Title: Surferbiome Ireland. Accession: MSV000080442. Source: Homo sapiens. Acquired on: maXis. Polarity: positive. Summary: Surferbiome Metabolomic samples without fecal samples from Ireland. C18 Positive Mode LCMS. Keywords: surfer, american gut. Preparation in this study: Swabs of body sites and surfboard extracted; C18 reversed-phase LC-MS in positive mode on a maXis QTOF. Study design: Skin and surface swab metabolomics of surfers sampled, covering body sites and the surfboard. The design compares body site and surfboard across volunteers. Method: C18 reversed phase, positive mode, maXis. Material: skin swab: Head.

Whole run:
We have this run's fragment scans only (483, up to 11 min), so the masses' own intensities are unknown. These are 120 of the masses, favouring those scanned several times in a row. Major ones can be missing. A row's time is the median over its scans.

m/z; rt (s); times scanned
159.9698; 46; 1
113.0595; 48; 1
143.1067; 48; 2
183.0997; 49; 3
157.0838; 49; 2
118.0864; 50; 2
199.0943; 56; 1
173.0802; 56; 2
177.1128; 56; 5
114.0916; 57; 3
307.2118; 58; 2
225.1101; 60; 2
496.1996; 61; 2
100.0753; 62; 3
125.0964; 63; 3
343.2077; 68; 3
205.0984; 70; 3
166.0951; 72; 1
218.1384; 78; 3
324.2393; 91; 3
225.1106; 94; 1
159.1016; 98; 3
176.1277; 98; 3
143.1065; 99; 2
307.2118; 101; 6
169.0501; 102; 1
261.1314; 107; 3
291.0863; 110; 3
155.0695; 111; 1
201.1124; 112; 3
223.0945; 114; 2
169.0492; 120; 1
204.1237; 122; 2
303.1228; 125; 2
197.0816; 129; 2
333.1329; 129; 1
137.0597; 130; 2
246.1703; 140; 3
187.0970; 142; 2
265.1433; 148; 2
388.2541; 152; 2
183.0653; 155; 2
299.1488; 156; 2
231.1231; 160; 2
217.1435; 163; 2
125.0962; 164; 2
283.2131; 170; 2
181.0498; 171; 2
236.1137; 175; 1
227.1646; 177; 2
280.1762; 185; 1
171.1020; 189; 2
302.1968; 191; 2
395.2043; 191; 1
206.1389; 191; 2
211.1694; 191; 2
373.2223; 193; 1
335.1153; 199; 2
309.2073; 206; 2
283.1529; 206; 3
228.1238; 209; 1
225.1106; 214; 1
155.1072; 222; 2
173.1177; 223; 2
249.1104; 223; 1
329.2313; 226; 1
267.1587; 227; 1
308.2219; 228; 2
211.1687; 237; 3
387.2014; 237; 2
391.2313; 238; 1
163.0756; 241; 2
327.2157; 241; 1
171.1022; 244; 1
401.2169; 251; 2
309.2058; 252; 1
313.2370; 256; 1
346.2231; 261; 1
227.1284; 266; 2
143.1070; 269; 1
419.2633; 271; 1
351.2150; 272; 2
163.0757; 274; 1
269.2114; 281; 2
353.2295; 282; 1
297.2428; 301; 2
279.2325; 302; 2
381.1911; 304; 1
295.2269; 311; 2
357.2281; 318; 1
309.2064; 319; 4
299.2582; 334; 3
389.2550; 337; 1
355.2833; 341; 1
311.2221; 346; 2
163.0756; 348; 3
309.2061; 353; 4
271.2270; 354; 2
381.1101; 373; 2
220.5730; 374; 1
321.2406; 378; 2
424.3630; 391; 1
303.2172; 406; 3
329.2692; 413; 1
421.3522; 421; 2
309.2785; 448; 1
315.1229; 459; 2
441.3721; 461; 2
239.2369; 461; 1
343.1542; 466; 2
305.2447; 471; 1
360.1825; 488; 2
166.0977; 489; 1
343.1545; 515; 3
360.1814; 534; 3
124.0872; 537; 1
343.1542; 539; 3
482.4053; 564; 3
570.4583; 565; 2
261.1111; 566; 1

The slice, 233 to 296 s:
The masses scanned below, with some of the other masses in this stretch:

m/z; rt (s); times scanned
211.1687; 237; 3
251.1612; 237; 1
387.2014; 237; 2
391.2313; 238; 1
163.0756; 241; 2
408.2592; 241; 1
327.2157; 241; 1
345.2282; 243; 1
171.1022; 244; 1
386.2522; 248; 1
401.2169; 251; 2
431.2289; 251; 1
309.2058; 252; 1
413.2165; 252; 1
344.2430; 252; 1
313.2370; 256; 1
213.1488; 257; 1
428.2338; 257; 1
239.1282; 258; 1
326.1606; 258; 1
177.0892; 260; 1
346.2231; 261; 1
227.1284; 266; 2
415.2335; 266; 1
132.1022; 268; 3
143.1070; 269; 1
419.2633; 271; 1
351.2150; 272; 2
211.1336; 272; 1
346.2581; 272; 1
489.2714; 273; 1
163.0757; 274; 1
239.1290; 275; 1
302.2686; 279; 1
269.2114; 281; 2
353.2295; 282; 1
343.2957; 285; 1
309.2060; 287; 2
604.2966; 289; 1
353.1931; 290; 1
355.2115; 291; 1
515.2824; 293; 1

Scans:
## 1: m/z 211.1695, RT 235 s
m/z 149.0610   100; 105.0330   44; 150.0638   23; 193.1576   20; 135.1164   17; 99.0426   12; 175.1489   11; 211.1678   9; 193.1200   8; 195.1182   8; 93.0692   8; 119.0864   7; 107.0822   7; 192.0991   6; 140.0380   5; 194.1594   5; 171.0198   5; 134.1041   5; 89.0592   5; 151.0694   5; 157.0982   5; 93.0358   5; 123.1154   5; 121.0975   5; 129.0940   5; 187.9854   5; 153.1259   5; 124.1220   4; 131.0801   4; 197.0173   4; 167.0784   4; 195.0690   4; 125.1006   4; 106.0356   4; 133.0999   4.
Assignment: Ion formula C13H23O2+; adduct and structure open. A better scan would help confirm this.

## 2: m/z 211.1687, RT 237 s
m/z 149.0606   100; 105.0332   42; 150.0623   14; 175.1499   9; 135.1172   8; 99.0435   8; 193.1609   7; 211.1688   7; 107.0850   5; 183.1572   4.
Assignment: Ion formula C13H23O2+; adduct and structure open. A better scan would help confirm this. Much of the strong signal is not assigned to this ion.

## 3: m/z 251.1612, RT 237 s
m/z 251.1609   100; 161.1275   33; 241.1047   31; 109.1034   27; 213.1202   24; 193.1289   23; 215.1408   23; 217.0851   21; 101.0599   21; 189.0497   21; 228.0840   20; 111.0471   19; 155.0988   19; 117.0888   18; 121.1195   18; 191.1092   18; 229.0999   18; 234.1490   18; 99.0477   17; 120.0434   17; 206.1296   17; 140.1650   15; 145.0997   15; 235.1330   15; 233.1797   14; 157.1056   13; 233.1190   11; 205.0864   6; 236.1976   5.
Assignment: Best ion formula, uncertain: C13H24NaO3+. A better scan would help confirm this. Much of the strong signal is not assigned to this ion.

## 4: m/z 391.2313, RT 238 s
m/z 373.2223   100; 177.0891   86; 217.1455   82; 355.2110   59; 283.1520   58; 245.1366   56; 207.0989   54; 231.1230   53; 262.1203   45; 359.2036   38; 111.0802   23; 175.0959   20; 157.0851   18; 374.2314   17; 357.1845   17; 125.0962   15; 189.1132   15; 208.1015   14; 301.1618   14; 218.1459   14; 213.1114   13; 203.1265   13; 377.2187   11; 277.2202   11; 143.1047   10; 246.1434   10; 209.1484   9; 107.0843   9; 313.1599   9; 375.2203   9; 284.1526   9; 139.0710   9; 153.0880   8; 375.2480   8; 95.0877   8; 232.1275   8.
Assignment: Best ion formula, uncertain: C19H35O8+. A better scan would help confirm this.

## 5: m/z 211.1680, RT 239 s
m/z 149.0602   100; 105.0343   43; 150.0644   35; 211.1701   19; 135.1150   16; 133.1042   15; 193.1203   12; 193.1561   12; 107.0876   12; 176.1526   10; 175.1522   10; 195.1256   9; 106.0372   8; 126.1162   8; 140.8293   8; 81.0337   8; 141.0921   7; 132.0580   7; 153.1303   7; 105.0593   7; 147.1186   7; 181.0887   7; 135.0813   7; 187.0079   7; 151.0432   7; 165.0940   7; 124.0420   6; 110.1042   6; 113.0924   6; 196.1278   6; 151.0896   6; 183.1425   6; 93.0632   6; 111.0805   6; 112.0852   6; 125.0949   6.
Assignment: Precursor loses H2O to 193.1561.

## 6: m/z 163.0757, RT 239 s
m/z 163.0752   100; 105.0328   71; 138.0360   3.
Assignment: Likely formula C10H10O2 ([M+H]+, ion C10H11O2+).
Assigned peaks: m/z 105.0328 C7H5O+ (loss of C3H6O); m/z 163.0752 C10H11O2+ (precursor)
Chance of each structure for C10H10O2 [M+H]+: 1-(7-methoxycyclohepta-1,3,4,6-tetraen-1-yl)ethanone, COC1=CC=C=CC=C1C(C)=O: 17%; Benzoylacetone, CC(=O)CC(=O)c1ccccc1: 14%; 2-methyl-7,8-dihydrochromen-4-one, Cc1cc(=O)c2c(o1)CCC=C2: 13%; Allyl benzoate, C=CCOC(=O)c1ccccc1: 7%; other: 49%

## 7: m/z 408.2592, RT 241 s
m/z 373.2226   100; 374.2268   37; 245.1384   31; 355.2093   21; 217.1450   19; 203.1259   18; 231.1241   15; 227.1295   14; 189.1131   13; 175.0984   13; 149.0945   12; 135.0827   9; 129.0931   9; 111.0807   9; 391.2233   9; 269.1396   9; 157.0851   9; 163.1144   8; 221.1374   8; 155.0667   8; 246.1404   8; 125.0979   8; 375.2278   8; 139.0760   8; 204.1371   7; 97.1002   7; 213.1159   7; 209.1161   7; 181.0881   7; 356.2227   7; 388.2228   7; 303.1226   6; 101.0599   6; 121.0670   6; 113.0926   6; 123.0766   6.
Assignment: Best ion formula, uncertain: C19H38NO8+. This ion alone may not settle the call.
Assigned peaks: m/z 97.1002 C7H13+; m/z 101.0599 C5H9O2+; m/z 111.0807 C7H11O+; m/z 139.0760 C8H11O2+; m/z 157.0851 C8H13O3+; m/z 175.0984 C11H13NO+•; m/z 189.1131 C9H17O4+; m/z 204.1371 C13H18NO+; m/z 209.1161 C12H17O3+; m/z 217.1450 C14H19NO+•; m/z 221.1374 C10H21O5+; m/z 231.1241 C11H19O5+; m/z 245.1384 C12H21O5+; m/z 355.2093 C19H31O6+ (loss of 2 H2O + NH3); m/z 373.2226 C19H33O7+ (loss of H2O + NH3)

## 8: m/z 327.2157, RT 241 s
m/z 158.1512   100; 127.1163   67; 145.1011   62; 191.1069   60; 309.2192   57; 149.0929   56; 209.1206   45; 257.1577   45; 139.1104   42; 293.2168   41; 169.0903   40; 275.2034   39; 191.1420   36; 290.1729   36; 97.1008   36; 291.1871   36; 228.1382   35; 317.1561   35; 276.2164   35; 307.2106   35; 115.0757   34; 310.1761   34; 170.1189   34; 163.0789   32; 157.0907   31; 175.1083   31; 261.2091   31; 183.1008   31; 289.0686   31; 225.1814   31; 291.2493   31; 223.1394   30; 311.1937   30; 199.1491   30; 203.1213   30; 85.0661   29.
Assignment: Best ion formula, uncertain: C18H31O5+. A better scan would help confirm this. Much of the strong signal is not assigned to this ion.

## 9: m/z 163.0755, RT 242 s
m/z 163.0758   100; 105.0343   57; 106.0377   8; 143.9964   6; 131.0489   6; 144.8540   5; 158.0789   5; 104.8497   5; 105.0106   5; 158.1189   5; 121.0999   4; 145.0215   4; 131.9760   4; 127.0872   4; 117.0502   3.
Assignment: Ion formula C10H11O2+; adduct and structure open. A better scan would help confirm this.
Assigned peaks: m/z 105.0343 C7H5O+ (loss of C3H6O); m/z 131.0489 C9H7O+ (loss of CH4O); m/z 163.0758 C10H11O2+ (precursor)
Chance of each structure for C10H10O2 [M+H]+: Allyl benzoate, C=CCOC(=O)c1ccccc1: 12%; 1-(7-methoxycyclohepta-1,3,4,6-tetraen-1-yl)ethanone, COC1=CC=C=CC=C1C(C)=O: 8%; Benzoylacetone, CC(=O)CC(=O)c1ccccc1: 8%; 1-hexa-1,3,5-triynoxybutan-2-ol, C#CC#CC#COCC(O)CC: 4%; [6-(2-methoxyethenyl)cyclohexa-2,4-dien-1-ylidene]methanone, COC=CC1C=CC=CC1=C=O: 3%; other: 65%

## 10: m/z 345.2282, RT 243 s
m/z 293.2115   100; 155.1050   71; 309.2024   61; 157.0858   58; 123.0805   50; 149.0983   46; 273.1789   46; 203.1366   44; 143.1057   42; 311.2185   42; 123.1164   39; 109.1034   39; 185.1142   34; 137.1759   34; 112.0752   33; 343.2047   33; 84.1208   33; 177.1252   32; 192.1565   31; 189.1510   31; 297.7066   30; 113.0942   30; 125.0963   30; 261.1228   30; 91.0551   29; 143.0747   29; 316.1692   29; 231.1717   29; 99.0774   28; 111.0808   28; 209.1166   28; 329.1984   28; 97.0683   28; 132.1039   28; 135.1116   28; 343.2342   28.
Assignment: Best ion formula, uncertain: C18H33O6+. Much of the strong signal is not assigned to this ion.

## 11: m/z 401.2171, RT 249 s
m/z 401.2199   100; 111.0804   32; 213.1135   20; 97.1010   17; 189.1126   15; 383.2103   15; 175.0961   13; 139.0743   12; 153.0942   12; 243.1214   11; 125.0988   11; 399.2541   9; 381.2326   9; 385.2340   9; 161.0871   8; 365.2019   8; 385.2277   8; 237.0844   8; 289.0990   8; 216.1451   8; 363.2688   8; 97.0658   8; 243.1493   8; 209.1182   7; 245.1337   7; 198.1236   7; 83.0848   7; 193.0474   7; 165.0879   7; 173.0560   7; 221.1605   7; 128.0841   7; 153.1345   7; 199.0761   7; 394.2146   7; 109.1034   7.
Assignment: Best ion formula, uncertain: C20H33O8+.

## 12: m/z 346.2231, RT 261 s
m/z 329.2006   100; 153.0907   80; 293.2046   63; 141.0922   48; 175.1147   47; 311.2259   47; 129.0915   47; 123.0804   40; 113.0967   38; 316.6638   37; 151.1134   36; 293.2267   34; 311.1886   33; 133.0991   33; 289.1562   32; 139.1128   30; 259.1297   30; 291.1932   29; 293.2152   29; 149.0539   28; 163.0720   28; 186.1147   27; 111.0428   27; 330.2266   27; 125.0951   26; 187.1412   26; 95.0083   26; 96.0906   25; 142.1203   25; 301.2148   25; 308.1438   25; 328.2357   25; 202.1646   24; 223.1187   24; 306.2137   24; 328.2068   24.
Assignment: Best ion formula, uncertain: C17H32NO6+. This spectrum alone may not be enough to confirm it. Much of the strong signal is not assigned to this ion.

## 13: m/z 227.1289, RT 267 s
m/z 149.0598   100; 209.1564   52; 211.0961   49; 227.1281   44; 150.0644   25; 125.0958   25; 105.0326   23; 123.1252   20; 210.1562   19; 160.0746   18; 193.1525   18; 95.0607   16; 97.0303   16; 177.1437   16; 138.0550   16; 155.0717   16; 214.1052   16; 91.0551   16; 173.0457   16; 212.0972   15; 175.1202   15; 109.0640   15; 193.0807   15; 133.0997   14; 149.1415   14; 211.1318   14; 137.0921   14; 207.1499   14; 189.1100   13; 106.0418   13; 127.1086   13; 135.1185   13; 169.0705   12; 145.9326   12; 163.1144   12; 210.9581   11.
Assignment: Best ion formula, uncertain: C12H19O4+. Much of the strong signal is not assigned to this ion.

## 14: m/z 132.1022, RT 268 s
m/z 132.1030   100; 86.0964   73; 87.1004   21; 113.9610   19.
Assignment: [M+H]+ of C6H13NO2; a weak lead is Leucine, CC(C)CC(N)C(=O)O or something close to it.
Assigned peaks: m/z 86.0964 C5H12N+ (loss of CH2O2); m/z 132.1030 C6H14NO2+ (precursor)

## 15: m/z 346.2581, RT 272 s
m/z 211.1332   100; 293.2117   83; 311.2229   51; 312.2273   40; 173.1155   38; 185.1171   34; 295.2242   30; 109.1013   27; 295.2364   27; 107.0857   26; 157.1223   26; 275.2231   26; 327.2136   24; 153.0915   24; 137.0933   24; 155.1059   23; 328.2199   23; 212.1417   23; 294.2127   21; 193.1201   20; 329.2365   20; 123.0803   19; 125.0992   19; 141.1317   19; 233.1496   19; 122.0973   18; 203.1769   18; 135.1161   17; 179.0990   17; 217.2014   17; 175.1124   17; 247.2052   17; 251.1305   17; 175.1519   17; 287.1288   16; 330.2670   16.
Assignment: Best ion formula, uncertain: C18H36NO5+. This ion alone may not settle the call.

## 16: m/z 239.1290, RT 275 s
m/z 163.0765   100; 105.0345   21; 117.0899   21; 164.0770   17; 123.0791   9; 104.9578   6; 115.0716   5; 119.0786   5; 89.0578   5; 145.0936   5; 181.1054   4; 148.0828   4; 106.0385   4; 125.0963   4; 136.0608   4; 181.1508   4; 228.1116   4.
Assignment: Ion formula C13H19O4+; adduct and structure open. A better scan would help confirm this.

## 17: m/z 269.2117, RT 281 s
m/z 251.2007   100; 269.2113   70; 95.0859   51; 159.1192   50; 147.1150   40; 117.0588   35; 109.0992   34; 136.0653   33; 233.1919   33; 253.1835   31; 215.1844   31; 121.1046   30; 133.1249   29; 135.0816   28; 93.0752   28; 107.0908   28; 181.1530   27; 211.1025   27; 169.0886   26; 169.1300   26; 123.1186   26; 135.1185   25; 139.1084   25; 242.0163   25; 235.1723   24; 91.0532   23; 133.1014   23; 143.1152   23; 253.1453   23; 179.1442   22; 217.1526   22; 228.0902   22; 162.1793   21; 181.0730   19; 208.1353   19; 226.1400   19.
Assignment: Ion formula C16H29O3+; adduct and structure open. Much of the strong signal is not assigned to this ion.

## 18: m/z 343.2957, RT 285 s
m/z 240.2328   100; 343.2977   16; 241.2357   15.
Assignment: Ion formula C19H39N2O3+; adduct and structure open. Class: Carboxylic acids and derivatives.
Assigned peaks: m/z 240.2328 C15H30NO+; m/z 343.2977 C19H39N2O3+ (precursor)

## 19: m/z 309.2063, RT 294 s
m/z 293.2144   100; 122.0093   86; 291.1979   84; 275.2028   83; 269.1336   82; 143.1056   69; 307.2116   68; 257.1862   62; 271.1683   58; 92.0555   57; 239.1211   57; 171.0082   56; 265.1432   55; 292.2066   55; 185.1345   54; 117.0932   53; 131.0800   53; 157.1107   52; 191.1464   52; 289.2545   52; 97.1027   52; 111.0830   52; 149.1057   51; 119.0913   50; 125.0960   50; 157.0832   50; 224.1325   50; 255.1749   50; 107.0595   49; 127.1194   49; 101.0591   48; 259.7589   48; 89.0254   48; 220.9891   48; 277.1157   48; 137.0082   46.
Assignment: Best ion formula, uncertain: C18H29O4+. Much of the strong signal is not assigned to this ion.

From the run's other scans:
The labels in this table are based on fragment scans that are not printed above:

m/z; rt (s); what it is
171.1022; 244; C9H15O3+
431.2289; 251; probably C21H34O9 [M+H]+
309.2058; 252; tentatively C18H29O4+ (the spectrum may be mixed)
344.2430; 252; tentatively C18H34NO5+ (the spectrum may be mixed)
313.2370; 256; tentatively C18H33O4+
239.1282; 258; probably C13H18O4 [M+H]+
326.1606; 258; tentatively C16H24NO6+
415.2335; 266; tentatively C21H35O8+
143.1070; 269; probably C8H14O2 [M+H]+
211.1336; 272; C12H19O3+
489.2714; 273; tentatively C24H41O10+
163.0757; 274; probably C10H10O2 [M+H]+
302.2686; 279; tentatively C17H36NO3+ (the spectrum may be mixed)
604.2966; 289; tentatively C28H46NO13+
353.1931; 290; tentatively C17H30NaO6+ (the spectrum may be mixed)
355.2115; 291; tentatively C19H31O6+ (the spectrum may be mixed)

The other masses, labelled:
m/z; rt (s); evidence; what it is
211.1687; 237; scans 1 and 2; probably C13H23O2+
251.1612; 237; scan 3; tentatively C13H24NaO3+ (the spectrum may be mixed)
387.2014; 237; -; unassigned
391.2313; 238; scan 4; tentatively C19H35O8+
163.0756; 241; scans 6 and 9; probably C10H10O2 [M+H]+
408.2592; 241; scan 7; tentatively C19H38NO8+
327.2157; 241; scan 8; tentatively C18H31O5+ (the spectrum may be mixed)
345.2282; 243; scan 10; tentatively C18H33O6+ (the spectrum may be mixed)
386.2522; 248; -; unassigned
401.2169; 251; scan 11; tentatively C20H33O8+
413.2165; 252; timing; probably [M+H-H2O]+ of the molecule that gives 431.2289 (C21H34O9)
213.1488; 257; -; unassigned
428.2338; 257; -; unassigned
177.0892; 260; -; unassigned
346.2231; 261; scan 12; tentatively C17H32NO6+ (the spectrum may be mixed)
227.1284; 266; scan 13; tentatively C12H19O4+ (the spectrum may be mixed)
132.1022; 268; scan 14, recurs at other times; tentatively Leucine or an isomer, C6H13NO2 [M+H]+ (perhaps background, or a peak's tail)
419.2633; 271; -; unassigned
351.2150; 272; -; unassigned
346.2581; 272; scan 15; tentatively C18H36NO5+
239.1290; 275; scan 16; probably C13H19O4+
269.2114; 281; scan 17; probably C16H29O3+ (the spectrum may be mixed)
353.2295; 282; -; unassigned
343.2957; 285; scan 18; C19H39N2O3+
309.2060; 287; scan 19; tentatively C18H29O4+ (the spectrum may be mixed)
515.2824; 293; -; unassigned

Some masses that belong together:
- At 251 s, 2 masses probably come from one molecule, C21H34O9: 431.2289 [M+H]+ and 413.2165 [M+H-H2O]+.